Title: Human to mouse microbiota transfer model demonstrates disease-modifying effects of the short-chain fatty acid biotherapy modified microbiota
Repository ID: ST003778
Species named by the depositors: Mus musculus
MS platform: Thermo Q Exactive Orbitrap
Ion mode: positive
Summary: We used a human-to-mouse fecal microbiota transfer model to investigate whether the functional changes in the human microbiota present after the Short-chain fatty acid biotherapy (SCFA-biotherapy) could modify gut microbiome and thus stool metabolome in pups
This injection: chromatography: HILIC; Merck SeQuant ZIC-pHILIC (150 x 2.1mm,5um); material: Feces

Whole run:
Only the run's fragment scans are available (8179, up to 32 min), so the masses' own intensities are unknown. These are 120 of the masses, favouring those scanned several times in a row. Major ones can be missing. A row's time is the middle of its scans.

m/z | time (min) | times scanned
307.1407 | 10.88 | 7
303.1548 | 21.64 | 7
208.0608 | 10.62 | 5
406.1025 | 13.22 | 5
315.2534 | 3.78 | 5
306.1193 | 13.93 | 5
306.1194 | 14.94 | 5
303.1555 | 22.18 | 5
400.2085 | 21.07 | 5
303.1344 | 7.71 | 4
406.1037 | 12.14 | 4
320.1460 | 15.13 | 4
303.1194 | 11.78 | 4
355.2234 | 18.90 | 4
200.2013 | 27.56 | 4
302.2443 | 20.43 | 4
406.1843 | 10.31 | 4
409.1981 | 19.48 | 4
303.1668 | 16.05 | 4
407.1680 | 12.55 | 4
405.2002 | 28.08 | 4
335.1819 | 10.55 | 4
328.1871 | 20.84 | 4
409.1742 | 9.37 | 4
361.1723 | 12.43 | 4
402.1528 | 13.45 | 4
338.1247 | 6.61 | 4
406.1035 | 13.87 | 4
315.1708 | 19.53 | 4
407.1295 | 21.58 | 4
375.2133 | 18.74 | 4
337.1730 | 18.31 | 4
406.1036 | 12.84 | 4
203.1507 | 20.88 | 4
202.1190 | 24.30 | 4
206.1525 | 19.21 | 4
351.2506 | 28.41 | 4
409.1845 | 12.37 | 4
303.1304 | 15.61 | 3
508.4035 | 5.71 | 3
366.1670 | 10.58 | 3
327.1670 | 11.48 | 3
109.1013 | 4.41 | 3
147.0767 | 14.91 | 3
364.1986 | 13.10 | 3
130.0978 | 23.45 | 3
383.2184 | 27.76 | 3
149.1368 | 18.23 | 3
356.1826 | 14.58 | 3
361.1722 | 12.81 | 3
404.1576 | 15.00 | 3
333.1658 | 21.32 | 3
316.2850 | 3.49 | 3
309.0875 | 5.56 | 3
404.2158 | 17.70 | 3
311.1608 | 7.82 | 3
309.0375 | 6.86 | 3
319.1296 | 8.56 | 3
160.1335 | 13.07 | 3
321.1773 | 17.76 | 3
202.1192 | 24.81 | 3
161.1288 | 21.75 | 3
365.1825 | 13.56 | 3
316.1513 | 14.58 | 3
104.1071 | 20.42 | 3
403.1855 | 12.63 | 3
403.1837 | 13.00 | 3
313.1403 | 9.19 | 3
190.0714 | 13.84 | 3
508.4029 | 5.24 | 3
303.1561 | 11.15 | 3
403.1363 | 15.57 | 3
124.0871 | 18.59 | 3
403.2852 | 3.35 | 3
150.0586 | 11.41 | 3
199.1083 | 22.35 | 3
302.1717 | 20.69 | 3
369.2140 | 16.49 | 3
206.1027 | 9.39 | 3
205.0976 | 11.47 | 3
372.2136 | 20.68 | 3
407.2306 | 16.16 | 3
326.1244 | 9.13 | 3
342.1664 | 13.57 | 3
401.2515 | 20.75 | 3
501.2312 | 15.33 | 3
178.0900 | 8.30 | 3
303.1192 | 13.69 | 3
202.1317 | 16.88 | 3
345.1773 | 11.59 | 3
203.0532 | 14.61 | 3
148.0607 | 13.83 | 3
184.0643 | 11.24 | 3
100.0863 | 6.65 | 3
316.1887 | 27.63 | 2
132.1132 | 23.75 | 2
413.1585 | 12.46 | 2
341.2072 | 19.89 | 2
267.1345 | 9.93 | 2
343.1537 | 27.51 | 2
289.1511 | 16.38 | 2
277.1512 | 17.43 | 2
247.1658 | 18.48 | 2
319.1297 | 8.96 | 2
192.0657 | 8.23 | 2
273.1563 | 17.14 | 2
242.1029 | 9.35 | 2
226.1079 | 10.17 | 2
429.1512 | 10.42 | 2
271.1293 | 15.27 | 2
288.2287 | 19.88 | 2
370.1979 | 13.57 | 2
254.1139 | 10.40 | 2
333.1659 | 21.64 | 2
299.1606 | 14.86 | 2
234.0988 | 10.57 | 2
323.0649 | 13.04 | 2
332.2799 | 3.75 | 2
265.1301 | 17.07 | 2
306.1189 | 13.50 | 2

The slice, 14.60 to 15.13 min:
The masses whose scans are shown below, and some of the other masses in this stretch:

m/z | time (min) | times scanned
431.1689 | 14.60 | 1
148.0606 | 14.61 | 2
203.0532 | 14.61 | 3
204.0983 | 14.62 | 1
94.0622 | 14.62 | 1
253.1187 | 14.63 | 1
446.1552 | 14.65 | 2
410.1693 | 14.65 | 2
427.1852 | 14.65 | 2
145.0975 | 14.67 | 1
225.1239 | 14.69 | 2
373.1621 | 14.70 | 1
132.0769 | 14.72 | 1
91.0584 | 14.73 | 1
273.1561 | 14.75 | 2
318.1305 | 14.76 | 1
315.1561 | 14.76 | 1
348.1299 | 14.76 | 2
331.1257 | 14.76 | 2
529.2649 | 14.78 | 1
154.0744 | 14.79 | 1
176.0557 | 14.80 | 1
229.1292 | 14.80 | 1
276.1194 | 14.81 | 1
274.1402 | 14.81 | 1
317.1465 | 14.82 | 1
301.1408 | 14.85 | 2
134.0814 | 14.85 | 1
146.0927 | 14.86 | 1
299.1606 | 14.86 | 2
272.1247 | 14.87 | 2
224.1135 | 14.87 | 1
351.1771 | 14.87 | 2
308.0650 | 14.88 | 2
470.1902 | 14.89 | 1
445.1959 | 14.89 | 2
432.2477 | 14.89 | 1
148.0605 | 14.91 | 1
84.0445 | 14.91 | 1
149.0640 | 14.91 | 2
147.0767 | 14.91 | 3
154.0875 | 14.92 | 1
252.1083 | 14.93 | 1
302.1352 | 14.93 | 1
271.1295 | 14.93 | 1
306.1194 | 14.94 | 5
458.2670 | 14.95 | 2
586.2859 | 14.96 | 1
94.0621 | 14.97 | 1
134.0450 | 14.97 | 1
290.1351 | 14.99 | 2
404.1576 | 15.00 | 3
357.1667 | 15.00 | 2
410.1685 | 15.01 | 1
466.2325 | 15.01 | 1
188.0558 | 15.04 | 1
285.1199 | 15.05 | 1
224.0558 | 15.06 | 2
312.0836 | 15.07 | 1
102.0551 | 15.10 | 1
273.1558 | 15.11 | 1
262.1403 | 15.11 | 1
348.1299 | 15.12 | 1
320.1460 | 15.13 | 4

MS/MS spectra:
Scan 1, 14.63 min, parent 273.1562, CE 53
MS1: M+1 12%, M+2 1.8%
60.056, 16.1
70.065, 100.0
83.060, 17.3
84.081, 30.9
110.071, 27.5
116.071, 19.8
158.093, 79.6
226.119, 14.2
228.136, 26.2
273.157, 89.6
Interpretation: Ion C11H21N4O4+, likely [M+H]+ of C11H20N4O4; structure open. Estimated probability 0.85.
Fragment ions: m/z 273.157 precursor | m/z 226.119 C10H16N3O3+ loss of CH5NO | m/z 158.093 C6H12N3O2+ loss of C5H9NO2 | m/z 116.071 C5H10NO2+ loss of C6H11N3O2 | m/z 110.071 C5H8N3+ loss of C6H13NO4 | m/z 84.081 C5H10N+ loss of C6H11N3O4 | m/z 83.060 C4H7N2+ loss of C7H14N2O4 | m/z 70.065 C4H8N+

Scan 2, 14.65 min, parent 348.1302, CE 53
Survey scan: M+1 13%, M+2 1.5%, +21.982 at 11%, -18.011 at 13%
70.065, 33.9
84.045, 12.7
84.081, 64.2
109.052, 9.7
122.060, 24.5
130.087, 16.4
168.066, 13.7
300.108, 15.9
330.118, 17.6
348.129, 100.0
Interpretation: Tentative composition C14H22NO9+. Estimated probability 0.76.
Fragment ions: m/z 348.129 precursor | m/z 330.118 C14H20NO8+ loss of H2O | m/z 300.108 C13H18NO7+ loss of CH4O2 | m/z 168.066 C8H10NO3+ loss of C6H12O6 | m/z 130.087 C6H12NO2+ | m/z 122.060 C7H8NO+ | m/z 109.052 C6H7NO+• | m/z 84.081 C5H10N+ | m/z 84.045 C4H6NO+ | m/z 70.065 C4H8N+

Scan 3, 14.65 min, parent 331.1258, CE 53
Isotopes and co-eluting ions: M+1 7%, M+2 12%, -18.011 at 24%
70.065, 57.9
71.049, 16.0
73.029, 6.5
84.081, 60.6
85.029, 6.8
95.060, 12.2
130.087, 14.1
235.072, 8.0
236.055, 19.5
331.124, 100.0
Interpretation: Candidate ion formulas, none certain: C12H19N4O7+ 0.62. Top candidate: [M+H]+ of C12H18N4O7. If C12H19N4O7+: assigned product ions: 236.055 C11H10NO5+, 235.072 C11H11N2O4+, 130.087 C6H12NO2+, 95.060 C5H7N2+, 85.029 C4H5O2+, 84.081 C5H10N+, 73.029 C3H5O2+, 71.049 C4H7O+, 70.065 C4H8N+.

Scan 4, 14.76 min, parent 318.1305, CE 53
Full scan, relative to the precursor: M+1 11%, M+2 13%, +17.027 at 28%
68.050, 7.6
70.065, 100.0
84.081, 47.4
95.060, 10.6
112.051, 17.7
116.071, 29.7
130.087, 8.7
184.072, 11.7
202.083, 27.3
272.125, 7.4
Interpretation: Tentative composition C12H20N3O7+. Estimated probability 0.60.
Fragment ions: m/z 272.125 C11H18N3O5+ loss of CH2O2 | m/z 202.083 C7H12N3O4+ loss of C5H8O3 | m/z 130.087 C6H12NO2+ loss of C6H8N2O5 | m/z 116.071 C5H10NO2+ | m/z 112.051 C4H6N3O+ | m/z 95.060 C5H7N2+ | m/z 84.081 C5H10N+ | m/z 70.065 C4H8N+ | m/z 68.050 C4H6N+

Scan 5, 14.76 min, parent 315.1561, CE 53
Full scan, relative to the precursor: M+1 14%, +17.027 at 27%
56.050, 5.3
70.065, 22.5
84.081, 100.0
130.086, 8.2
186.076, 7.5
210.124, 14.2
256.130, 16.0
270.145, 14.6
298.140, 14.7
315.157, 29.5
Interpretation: Fragments with one fitting formula: 130.086 C6H12NO2+, 84.081 C5H10N+, 70.065 C4H8N+, 56.050 C3H6N+. Commonly read as 84.081 (lysine or pipecolate immonium), 70.065 (proline immonium), though other structures fit.

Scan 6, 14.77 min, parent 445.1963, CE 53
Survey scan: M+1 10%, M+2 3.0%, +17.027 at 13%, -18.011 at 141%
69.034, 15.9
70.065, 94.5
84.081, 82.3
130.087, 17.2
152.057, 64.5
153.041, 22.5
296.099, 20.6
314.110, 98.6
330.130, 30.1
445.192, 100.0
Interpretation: Fragments with one fitting formula: 130.087 C6H12NO2+, 84.081 C5H10N+, 70.065 C4H8N+, 69.034 C4H5O+. Commonly read as 84.081 (lysine or pipecolate immonium), 70.065 (proline immonium), though other structures fit.

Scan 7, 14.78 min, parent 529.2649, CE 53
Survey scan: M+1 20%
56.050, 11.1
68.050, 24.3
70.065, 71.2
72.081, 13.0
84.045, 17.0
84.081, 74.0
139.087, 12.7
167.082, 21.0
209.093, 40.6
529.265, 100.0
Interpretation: Fragments with one fitting formula: 167.082 C8H11N2O2+, 139.087 C7H11N2O+, 84.081 C5H10N+, 84.045 C4H6NO+, 72.081 C4H10N+, 70.065 C4H8N+, 68.050 C4H6N+, 56.050 C3H6N+. Commonly read as 84.081 (lysine or pipecolate immonium), 84.045 (glutamate or glutamine fragment), 70.065 (proline immonium), though other structures fit.

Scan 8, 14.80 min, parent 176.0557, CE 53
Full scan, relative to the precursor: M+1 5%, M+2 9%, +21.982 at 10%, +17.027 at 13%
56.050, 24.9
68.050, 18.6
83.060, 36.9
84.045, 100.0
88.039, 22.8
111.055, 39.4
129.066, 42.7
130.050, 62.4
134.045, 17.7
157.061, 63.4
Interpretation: Ion C6H10NO5+, likely [M+H]+ of C6H9NO5; structure open. Estimated probability 0.79.
Fragment ions: m/z 134.045 C4H8NO4+ loss of C2H2O | m/z 130.050 C5H8NO3+ loss of CH2O2 | m/z 88.039 C3H6NO2+ loss of C3H4O3 | m/z 84.045 C4H6NO+ loss of C2H4O4 | m/z 68.050 C4H6N+ loss of C2H4O5 | m/z 56.050 C3H6N+ loss of C3H4O5

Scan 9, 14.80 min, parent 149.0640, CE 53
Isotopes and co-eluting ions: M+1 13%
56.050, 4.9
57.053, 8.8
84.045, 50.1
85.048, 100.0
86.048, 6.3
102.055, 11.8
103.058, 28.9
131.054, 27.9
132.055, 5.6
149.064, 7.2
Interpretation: Losses from the precursor: H2O to 131.054, CH2O2 to 103.058, CH2O2 + H2O to 85.048.

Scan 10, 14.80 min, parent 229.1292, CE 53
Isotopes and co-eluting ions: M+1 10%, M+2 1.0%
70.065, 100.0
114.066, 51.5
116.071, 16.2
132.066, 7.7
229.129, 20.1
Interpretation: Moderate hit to N(delta)-(5-Methyl-4-oxo-2-imidazolin-2-yl)ornithine, CC1N=C(NCCCC(N)C(=O)O)NC1=O; C9H16N4O3 as [M+H]+. The formula is firmer than the structure. Ambiguous: Cc1[nH]c(NCCCC(N)C(=O)O)nc1O fits too.
Fragment ions: m/z 229.129 precursor | m/z 114.066 C4H8N3O+ loss of C5H9NO2 | m/z 70.065 C4H8N+ loss of C5H9N3O3

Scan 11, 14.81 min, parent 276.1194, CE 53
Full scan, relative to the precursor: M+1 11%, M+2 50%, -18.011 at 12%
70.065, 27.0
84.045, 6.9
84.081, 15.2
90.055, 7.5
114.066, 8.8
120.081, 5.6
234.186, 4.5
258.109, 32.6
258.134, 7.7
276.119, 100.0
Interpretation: Tentative composition C10H18N3O6+. Estimated probability 0.76.
Fragment ions: m/z 276.119 precursor | m/z 258.109 C10H16N3O5+ loss of H2O | m/z 120.081 C8H10N+ loss of C2H8N2O6 | m/z 114.066 C4H8N3O+ loss of C6H10O5 | m/z 90.055 C3H8NO2+ loss of C7H10N2O4 | m/z 84.081 C5H10N+ loss of C5H8N2O6 | m/z 84.045 C4H6NO+ loss of C6H12N2O5 | m/z 70.065 C4H8N+

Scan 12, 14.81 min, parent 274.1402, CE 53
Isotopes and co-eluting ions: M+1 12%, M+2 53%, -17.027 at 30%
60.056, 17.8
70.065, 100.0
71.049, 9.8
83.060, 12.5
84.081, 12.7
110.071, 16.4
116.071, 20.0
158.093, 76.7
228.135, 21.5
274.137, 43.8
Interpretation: Ion C11H20N3O5+, likely [M+H]+ of C11H19N3O5; structure open. Estimated probability 0.92.
Fragment ions: m/z 274.137 precursor | m/z 228.135 C10H18N3O3+ loss of CH2O2 | m/z 158.093 C6H12N3O2+ loss of C5H8O3 | m/z 116.071 C5H10NO2+ loss of C6H10N2O3 | m/z 110.071 C5H8N3+ loss of C6H12O5 | m/z 84.081 C5H10N+ loss of C6H10N2O5 | m/z 83.060 C4H7N2+ loss of C7H13NO5 | m/z 71.049 C4H7O+ | m/z 70.065 C4H8N+

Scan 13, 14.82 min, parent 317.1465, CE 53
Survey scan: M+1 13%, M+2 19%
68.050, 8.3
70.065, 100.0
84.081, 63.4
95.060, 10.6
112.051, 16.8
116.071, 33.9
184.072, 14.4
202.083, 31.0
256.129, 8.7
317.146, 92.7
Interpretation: Ion C12H21N4O6+, likely [M+H]+ of C12H20N4O6; structure open. Estimated probability 0.83.
Fragment ions: m/z 317.146 precursor | m/z 256.129 C11H18N3O4+ loss of CH3NO2 | m/z 202.083 C7H12N3O4+ loss of C5H9NO2 | m/z 116.071 C5H10NO2+ | m/z 112.051 C4H6N3O+ | m/z 95.060 C5H7N2+ | m/z 84.081 C5H10N+ | m/z 70.065 C4H8N+ | m/z 68.050 C4H6N+

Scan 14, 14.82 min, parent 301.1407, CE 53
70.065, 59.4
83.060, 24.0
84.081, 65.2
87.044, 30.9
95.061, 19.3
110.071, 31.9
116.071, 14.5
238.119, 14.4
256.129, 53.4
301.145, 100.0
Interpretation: Fragments with one fitting formula: 116.071 C5H10NO2+, 110.071 C5H8N3+, 95.061 C5H7N2+, 87.044 C4H7O2+, 84.081 C5H10N+, 83.060 C4H7N2+, 70.065 C4H8N+. Commonly read as 110.071 (histidine immonium), 84.081 (lysine or pipecolate immonium), 70.065 (proline immonium), though other structures fit. The spectrum may be mixed.

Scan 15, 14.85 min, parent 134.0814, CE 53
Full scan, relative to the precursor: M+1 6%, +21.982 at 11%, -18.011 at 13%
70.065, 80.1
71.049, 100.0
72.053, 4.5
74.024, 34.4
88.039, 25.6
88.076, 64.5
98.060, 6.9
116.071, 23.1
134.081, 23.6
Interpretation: [M+H]+ of C5H11NO3, probably NC(CCCO)C(=O)O. Estimated probability 0.72. Likely class: Carboxylic acids and derivatives.
Fragment ions: m/z 134.081 precursor | m/z 116.071 C5H10NO2+ loss of H2O | m/z 98.060 C5H8NO+ loss of 2 H2O | m/z 88.076 C4H10NO+ loss of CH2O2 | m/z 88.039 C3H6NO2+ loss of C2H6O | m/z 74.024 C2H4NO2+ loss of C3H8O | m/z 71.049 C4H7O+ loss of CH5NO2 | m/z 70.065 C4H8N+ loss of CH2O2 + H2O
Structure candidates for C5H11NO3 [M+H]+, most likely first: 72% NC(CCCO)C(=O)O | 28% other

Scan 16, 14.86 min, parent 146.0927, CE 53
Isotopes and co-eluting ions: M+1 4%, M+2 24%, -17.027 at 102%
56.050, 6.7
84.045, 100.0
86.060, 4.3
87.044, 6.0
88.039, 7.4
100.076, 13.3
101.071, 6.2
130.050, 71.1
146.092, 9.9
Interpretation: The ion is C5H12N3O2+. Estimated probability 1.00.
Fragment ions: m/z 146.092 precursor | m/z 101.071 C4H9N2O+ loss of CH3NO | m/z 88.039 C3H6NO2+ loss of C2H6N2 | m/z 87.044 C4H7O2+ loss of CH5N3 | m/z 86.060 C4H8NO+ loss of CH4N2O | m/z 84.045 C4H6NO+ loss of CH6N2O | m/z 56.050 C3H6N+ loss of C2H6N2O2

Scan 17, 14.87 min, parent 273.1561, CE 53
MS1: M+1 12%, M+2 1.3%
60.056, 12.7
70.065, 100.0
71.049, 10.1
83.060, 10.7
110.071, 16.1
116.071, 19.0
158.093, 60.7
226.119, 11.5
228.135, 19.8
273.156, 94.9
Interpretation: Ion C11H21N4O4+, likely [M+H]+ of C11H20N4O4; structure open. Estimated probability 0.85.
Fragment ions: m/z 273.156 precursor | m/z 228.135 C10H18N3O3+ loss of CH3NO | m/z 226.119 C10H16N3O3+ loss of CH5NO | m/z 158.093 C6H12N3O2+ loss of C5H9NO2 | m/z 116.071 C5H10NO2+ loss of C6H11N3O2 | m/z 110.071 C5H8N3+ loss of C6H13NO4 | m/z 83.060 C4H7N2+ loss of C7H14N2O4 | m/z 71.049 C4H7O+ | m/z 70.065 C4H8N+

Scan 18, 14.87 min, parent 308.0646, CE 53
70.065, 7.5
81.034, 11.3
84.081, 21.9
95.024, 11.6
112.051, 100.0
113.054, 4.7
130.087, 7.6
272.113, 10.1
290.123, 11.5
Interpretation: Tentative: 2'-deoxycytidine 5'-monophosphate (C9H14N3O7P, [M+H]+), O=c1nc(N)ccn1C1CC(O)C(COP(=O)(O)O)O1, or a close isomer.
Fragment ions: m/z 112.051 C4H6N3O+ loss of C5H9O6P | m/z 95.024 C4H3N2O+ | m/z 81.034 C5H5O+

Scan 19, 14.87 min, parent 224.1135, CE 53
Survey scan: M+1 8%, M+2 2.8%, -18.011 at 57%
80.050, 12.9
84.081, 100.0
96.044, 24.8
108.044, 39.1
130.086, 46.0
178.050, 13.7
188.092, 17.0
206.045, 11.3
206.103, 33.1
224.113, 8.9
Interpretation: Ion C8H18NO6+, likely [M+H]+ of C8H17NO6; structure open. Estimated probability 0.94.
Fragment ions: m/z 224.113 precursor | m/z 206.103 C8H16NO5+ loss of H2O | m/z 188.092 C8H14NO4+ loss of 2 H2O | m/z 130.086 C6H12NO2+ loss of C2H6O4 | m/z 108.044 C6H6NO+ | m/z 96.044 C5H6NO+ | m/z 84.081 C5H10N+ loss of C3H8O6 | m/z 80.050 C5H6N+
Structure candidates for C8H17NO6 [M+H]+, most likely first: 5% O=CC(NCCO)C(O)C(O)C(O)CO (in silico) | 4% OCCN1C(O)C(O)C(O)C(O)C1CO | 3% N-(1,3,4,5,6-pentahydroxyhexan-2-yl)acetamide, CC(=O)NC(CO)C(O)C(O)C(O)CO | 88% other

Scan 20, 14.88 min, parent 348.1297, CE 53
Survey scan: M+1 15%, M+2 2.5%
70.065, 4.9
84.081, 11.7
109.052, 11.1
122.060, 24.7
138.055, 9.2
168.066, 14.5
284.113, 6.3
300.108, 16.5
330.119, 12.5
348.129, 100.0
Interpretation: Tentative composition C14H22NO9+. Estimated probability 0.76.
Fragment ions: m/z 348.129 precursor | m/z 330.119 C14H20NO8+ loss of H2O | m/z 300.108 C13H18NO7+ loss of CH4O2 | m/z 284.113 C13H18NO6+ loss of CH2O2 + H2O | m/z 168.066 C8H10NO3+ loss of C6H12O6 | m/z 138.055 C7H8NO2+ | m/z 122.060 C7H8NO+ | m/z 109.052 C6H7NO+• | m/z 84.081 C5H10N+ | m/z 70.065 C4H8N+

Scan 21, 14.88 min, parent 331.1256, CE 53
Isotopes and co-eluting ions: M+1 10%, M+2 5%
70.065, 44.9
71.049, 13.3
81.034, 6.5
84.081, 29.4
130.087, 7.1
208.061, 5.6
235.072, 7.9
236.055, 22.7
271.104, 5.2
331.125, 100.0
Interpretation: Formula C12H18N4O7 ([M+H]+), rings plus double bonds: 6. No structure assigned.
Fragment ions: m/z 331.125 precursor | m/z 271.104 C10H15N4O5+ loss of C2H4O2 | m/z 236.055 C11H10NO5+ | m/z 235.072 C11H11N2O4+ | m/z 208.061 C10H10NO4+ loss of C2H9N3O3 | m/z 130.087 C6H12NO2+ | m/z 84.081 C5H10N+ | m/z 81.034 C5H5O+ | m/z 71.049 C4H7O+ | m/z 70.065 C4H8N+

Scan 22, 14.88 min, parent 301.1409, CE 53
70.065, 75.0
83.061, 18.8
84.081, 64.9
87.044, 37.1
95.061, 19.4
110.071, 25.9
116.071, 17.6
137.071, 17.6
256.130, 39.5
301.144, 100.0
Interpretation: Fragments with one fitting formula: 137.071 C7H9N2O+, 116.071 C5H10NO2+, 110.071 C5H8N3+, 95.061 C5H7N2+, 87.044 C4H7O2+, 84.081 C5H10N+, 83.061 C4H7N2+, 70.065 C4H8N+. Commonly read as 110.071 (histidine immonium), 84.081 (lysine or pipecolate immonium), 70.065 (proline immonium), though other structures fit. The spectrum may be mixed.

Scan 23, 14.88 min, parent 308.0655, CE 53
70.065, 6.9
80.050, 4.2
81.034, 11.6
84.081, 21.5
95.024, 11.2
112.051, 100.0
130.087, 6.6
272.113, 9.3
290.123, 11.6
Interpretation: [M+H]+ of C9H14N3O7P; a weak lead is 2'-deoxycytidine 5'-monophosphate, Nc1ccn(C2CC(O)C(COP(=O)(O)O)O2)c(=O)n1 or something close to it. Estimated probability 0.66. The spectrum may be mixed.
Fragment ions: m/z 130.087 C6H12NO2+ loss of C3H3N2O5P | m/z 112.051 C4H6N3O+ loss of C5H9O6P | m/z 95.024 C4H3N2O+ | m/z 84.081 C5H10N+ | m/z 81.034 C5H5O+ | m/z 80.050 C5H6N+ | m/z 70.065 C4H8N+
Structure candidates for C9H14N3O7P [M+H]+, most likely first: 25% 2'-deoxycytidine 5'-monophosphate, Nc1ccn(C2CC(O)C(COP(=O)(O)O)O2)c(=O)n1 | 75% other

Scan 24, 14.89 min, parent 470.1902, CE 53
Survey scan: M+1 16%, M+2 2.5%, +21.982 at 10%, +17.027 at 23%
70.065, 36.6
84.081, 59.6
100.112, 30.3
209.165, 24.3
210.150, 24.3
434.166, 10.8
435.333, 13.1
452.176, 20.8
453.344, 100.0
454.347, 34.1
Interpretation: Fragments with one fitting formula: 100.112 C6H14N+, 84.081 C5H10N+, 70.065 C4H8N+. Commonly read as 84.081 (lysine or pipecolate immonium), 70.065 (proline immonium), though other structures fit.

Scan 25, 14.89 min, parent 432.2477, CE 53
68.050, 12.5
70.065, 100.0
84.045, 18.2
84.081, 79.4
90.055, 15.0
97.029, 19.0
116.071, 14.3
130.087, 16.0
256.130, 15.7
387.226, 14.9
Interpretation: Fragments with one fitting formula: 130.087 C6H12NO2+, 116.071 C5H10NO2+, 97.029 C5H5O2+, 90.055 C3H8NO2+, 84.081 C5H10N+, 84.045 C4H6NO+, 70.065 C4H8N+, 68.050 C4H6N+. Commonly read as 84.081 (lysine or pipecolate immonium), 84.045 (glutamate or glutamine fragment), 70.065 (proline immonium), though other structures fit. Candidate ion formulas, none certain: C21H35N3NaO5+ 0.18. The spectrum may be mixed.

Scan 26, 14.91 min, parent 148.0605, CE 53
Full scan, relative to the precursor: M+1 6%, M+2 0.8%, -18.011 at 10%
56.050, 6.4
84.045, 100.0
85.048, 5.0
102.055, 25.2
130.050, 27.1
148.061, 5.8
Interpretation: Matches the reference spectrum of glutamic acid. Formula C5H9NO4, ion [M+H]+, structure NC(CCC(=O)O)C(=O)O.
Fragment ions: m/z 148.061 precursor | m/z 130.050 C5H8NO3+ loss of H2O | m/z 102.055 C4H8NO2+ loss of CH2O2 | m/z 84.045 C4H6NO+ loss of CH2O2 + H2O | m/z 56.050 C3H6N+ loss of C2H4O4

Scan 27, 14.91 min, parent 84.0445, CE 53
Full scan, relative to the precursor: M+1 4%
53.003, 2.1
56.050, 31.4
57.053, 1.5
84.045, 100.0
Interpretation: The ion is C4H6NO+. May be an in-source fragment. Estimated probability 1.00.
Fragment ions: m/z 84.045 precursor | m/z 56.050 C3H6N+ loss of CO | m/z 53.003 C3HO+ loss of CH5N

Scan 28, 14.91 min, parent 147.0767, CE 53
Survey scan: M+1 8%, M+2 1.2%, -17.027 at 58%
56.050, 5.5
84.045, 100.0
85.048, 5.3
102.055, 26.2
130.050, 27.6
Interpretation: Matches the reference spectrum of Glutamine. Formula C5H10N2O3, ion [M+H]+, structure NC(CCC(=N)O)C(=O)O.
Fragment ions: m/z 130.050 C5H8NO3+ loss of NH3 | m/z 102.055 C4H8NO2+ loss of CH3NO | m/z 84.045 C4H6NO+ loss of CH5NO2 | m/z 56.050 C3H6N+ loss of C2H5NO3

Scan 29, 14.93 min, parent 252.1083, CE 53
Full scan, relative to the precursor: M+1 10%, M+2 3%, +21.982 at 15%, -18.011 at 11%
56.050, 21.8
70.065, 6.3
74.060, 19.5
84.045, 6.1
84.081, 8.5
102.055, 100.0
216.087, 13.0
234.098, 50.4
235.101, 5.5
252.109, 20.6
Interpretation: Ion C9H18NO7+, likely [M+H]+ of C9H17NO7; structure open. Estimated probability 0.99. Likely class: Carboxylic acids and derivatives.
Fragment ions: m/z 252.109 precursor | m/z 234.098 C9H16NO6+ loss of H2O | m/z 216.087 C9H14NO5+ loss of 2 H2O | m/z 102.055 C4H8NO2+ loss of C5H10O5 | m/z 84.081 C5H10N+ loss of C4H8O7 | m/z 84.045 C4H6NO+ loss of C5H12O6 | m/z 74.060 C3H8NO+ loss of C6H10O6 | m/z 70.065 C4H8N+ loss of C5H10O7 | m/z 56.050 C3H6N+ loss of C6H12O7

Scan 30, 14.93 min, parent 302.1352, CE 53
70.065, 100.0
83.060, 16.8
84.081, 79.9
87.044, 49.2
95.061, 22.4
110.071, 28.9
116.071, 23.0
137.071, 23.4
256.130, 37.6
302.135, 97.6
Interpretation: Ion C12H20N3O6+, likely [M+H]+ of C12H19N3O6; structure open. Estimated probability 0.74. The spectrum may be mixed.
Fragment ions: m/z 302.135 precursor | m/z 256.130 C11H18N3O4+ loss of CH2O2 | m/z 137.071 C7H9N2O+ loss of C5H11NO5 | m/z 116.071 C5H10NO2+ loss of C7H10N2O4 | m/z 110.071 C5H8N3+ loss of C7H12O6 | m/z 95.061 C5H7N2+ | m/z 87.044 C4H7O2+ | m/z 84.081 C5H10N+ | m/z 83.060 C4H7N2+ | m/z 70.065 C4H8N+
Structure candidates for C12H19N3O6 [M+H]+, most likely first: 12% Glypromate, NCC(=O)N1CCCC1C(=O)NC(CCC(=O)O)C(=O)O | 88% other

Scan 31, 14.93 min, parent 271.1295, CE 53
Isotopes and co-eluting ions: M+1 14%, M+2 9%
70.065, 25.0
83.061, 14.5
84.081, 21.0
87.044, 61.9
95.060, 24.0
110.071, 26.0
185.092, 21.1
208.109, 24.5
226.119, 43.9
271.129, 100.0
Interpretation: Fragments with one fitting formula: 110.071 C5H8N3+, 95.060 C5H7N2+, 87.044 C4H7O2+, 84.081 C5H10N+, 83.061 C4H7N2+, 70.065 C4H8N+. Commonly read as 110.071 (histidine immonium), 84.081 (lysine or pipecolate immonium), 70.065 (proline immonium), though other structures fit.

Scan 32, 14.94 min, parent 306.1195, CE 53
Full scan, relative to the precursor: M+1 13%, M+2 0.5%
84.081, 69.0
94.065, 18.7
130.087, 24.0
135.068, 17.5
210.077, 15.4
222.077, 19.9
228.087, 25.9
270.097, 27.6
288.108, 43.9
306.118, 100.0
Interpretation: The ion is C12H20NO8+. Estimated probability 0.93.
Fragment ions: m/z 306.118 precursor | m/z 288.108 C12H18NO7+ loss of H2O | m/z 270.097 C12H16NO6+ loss of 2 H2O | m/z 228.087 C10H14NO5+ loss of C2H6O3 | m/z 222.077 C11H12NO4+ | m/z 210.077 C10H12NO4+ | m/z 135.068 C8H9NO+• | m/z 130.087 C6H12NO2+ loss of C6H8O6 | m/z 94.065 C6H8N+ | m/z 84.081 C5H10N+

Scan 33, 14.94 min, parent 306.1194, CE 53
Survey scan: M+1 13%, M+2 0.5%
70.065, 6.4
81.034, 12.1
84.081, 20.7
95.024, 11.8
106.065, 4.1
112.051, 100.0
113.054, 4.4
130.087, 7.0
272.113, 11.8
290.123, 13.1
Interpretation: The ion is C12H20NO8+. This scan alone may not settle the call.

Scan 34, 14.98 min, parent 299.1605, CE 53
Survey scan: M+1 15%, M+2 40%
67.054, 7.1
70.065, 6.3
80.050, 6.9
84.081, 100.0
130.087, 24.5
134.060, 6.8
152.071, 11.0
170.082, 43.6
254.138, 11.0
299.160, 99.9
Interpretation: The ion is C14H23N2O5+. Estimated probability 0.98.
Fragment ions: m/z 299.160 precursor | m/z 170.082 C8H12NO3+ loss of C6H11NO2 | m/z 152.071 C8H10NO2+ loss of C6H13NO3 | m/z 134.060 C8H8NO+ loss of C6H15NO4 | m/z 130.087 C6H12NO2+ loss of C8H11NO3 | m/z 84.081 C5H10N+ | m/z 80.050 C5H6N+ | m/z 70.065 C4H8N+ | m/z 67.054 C5H7+

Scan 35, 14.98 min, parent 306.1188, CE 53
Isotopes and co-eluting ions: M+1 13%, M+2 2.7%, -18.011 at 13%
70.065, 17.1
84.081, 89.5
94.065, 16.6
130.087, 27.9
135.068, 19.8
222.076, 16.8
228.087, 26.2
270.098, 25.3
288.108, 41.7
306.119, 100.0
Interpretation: The ion is C12H20NO8+. Estimated probability 0.93.
Fragment ions: m/z 306.119 precursor | m/z 288.108 C12H18NO7+ loss of H2O | m/z 270.098 C12H16NO6+ loss of 2 H2O | m/z 228.087 C10H14NO5+ loss of C2H6O3 | m/z 222.076 C11H12NO4+ | m/z 135.068 C8H9NO+• | m/z 130.087 C6H12NO2+ loss of C6H8O6 | m/z 94.065 C6H8N+ | m/z 84.081 C5H10N+ | m/z 70.065 C4H8N+

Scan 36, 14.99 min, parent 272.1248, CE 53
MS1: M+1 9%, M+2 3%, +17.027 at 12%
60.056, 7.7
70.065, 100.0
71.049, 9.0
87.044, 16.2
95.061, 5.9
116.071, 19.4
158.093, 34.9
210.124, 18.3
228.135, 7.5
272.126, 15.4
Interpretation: Ion C11H18N3O5+, likely [M+H]+ of C11H17N3O5; structure open. Estimated probability 0.83.
Fragment ions: m/z 272.126 precursor | m/z 228.135 C10H18N3O3+ loss of CO2 | m/z 210.124 C10H16N3O2+ loss of CH2O3 | m/z 158.093 C6H12N3O2+ loss of C5H6O3 | m/z 116.071 C5H10NO2+ loss of C6H8N2O3 | m/z 95.061 C5H7N2+ loss of C6H11NO5 | m/z 87.044 C4H7O2+ loss of C7H11N3O3 | m/z 71.049 C4H7O+ | m/z 70.065 C4H8N+

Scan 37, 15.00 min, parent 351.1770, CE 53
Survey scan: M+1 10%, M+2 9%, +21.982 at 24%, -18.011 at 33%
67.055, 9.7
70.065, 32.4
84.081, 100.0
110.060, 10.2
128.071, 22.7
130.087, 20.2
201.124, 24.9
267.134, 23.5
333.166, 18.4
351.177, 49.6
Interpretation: Ion C14H27N2O8+, likely [M+H]+ of C14H26N2O8; structure open. Estimated probability 0.91.
Fragment ions: m/z 351.177 precursor | m/z 333.166 C14H25N2O7+ loss of H2O | m/z 267.134 C13H19N2O4+ | m/z 201.124 C9H17N2O3+ loss of C5H10O5 | m/z 130.087 C6H12NO2+ | m/z 128.071 C6H10NO2+ | m/z 110.060 C6H8NO+ | m/z 84.081 C5H10N+ | m/z 70.065 C4H8N+ | m/z 67.055 C5H7+

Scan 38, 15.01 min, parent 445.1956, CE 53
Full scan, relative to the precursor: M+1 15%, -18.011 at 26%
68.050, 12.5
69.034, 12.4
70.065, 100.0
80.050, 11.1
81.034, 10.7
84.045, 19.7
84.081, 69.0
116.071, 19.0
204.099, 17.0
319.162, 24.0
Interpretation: Fragments with one fitting formula: 116.071 C5H10NO2+, 84.081 C5H10N+, 84.045 C4H6NO+, 81.034 C5H5O+, 80.050 C5H6N+, 70.065 C4H8N+, 69.034 C4H5O+, 68.050 C4H6N+. Commonly read as 84.081 (lysine or pipecolate immonium), 84.045 (glutamate or glutamine fragment), 70.065 (proline immonium), though other structures fit.

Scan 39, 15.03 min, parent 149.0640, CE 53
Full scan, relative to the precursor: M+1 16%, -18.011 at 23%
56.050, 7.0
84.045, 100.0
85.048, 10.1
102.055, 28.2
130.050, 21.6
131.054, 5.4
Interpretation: Not annotated.

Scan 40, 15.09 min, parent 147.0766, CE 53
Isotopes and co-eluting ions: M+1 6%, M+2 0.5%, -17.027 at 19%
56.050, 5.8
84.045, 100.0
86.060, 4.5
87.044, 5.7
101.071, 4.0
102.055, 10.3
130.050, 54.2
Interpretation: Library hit: Glutamine; C5H10N2O3; [M+H]+; N=C(O)CCC(N)C(=O)O.
Fragment ions: m/z 130.050 C5H8NO3+ loss of NH3 | m/z 102.055 C4H8NO2+ loss of CH3NO | m/z 101.071 C4H9N2O+ loss of CH2O2 | m/z 84.045 C4H6NO+ loss of CH5NO2 | m/z 56.050 C3H6N+ loss of C2H5NO3

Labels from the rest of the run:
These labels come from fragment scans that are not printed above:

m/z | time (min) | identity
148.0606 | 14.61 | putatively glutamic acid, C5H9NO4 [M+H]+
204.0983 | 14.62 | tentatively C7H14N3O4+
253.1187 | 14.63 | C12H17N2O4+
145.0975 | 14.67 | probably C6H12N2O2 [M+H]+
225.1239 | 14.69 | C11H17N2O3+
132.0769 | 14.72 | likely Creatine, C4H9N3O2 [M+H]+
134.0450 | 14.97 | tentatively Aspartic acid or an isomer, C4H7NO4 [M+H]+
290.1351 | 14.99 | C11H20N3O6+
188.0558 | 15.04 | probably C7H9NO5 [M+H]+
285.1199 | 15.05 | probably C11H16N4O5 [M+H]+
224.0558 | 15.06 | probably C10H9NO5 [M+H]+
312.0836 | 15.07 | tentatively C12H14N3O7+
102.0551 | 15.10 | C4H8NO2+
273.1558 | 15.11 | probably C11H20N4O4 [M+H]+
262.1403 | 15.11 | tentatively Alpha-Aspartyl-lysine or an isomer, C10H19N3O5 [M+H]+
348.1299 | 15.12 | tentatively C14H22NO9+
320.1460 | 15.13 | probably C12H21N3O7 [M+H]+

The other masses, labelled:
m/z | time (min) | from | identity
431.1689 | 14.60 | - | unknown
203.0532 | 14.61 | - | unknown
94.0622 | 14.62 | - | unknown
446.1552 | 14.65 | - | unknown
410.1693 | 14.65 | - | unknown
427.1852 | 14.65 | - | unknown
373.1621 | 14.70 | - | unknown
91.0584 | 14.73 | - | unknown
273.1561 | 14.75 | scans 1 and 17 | probably C11H20N4O4 [M+H]+
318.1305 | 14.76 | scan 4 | tentatively C12H20N3O7+
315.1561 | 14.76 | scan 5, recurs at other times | unknown (perhaps background, or a peak's tail)
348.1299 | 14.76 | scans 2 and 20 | tentatively C14H22NO9+
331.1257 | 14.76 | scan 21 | probably C12H18N4O7 [M+H]+
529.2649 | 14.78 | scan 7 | unknown
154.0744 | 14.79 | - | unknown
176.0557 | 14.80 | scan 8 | probably C6H9NO5 [M+H]+
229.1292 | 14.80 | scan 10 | tentatively N(delta)-(5-Methyl-4-oxo-2-imidazolin-2-yl)ornithine or an isomer, C9H16N4O3 [M+H]+
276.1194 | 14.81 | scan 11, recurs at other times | tentatively C10H18N3O6+ (perhaps background, or a peak's tail)
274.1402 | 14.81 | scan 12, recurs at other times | probably C11H19N3O5 [M+H]+ (perhaps background, or a peak's tail)
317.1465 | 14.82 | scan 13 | probably C12H20N4O6 [M+H]+
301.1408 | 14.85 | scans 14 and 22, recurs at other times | unknown (perhaps background, or a peak's tail)
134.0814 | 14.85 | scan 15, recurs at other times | likely NC(CCCO)C(=O)O, C5H11NO3 [M+H]+ (perhaps background, or a peak's tail)
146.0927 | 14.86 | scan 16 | C5H12N3O2+
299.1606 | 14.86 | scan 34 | C14H23N2O5+
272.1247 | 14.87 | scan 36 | probably C11H17N3O5 [M+H]+
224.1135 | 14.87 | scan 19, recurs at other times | probably C8H17NO6 [M+H]+ (perhaps background, or a peak's tail)
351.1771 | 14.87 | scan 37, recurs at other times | probably C14H26N2O8 [M+H]+ (perhaps background, or a peak's tail)
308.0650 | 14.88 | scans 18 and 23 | tentatively 2'-deoxycytidine 5'-monophosphate or an isomer, C9H14N3O7P [M+H]+
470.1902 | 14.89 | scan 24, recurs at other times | unknown (perhaps background, or a peak's tail)
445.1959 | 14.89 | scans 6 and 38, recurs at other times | unknown (perhaps background, or a peak's tail)
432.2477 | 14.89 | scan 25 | unknown
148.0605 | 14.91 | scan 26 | putatively glutamic acid, C5H9NO4 [M+H]+
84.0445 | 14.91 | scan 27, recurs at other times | C4H6NO+ (perhaps background, or a peak's tail)
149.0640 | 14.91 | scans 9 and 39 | unknown
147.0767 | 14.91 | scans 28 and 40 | putatively Glutamine, C5H10N2O3 [M+H]+
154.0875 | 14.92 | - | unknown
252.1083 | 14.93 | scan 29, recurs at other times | probably C9H17NO7 [M+H]+ (perhaps background, or a peak's tail)
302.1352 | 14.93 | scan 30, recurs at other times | probably C12H19N3O6 [M+H]+ (the spectrum may be mixed) (perhaps background, or a peak's tail)
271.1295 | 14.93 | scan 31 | unknown
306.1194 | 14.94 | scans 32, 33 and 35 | C12H20NO8+
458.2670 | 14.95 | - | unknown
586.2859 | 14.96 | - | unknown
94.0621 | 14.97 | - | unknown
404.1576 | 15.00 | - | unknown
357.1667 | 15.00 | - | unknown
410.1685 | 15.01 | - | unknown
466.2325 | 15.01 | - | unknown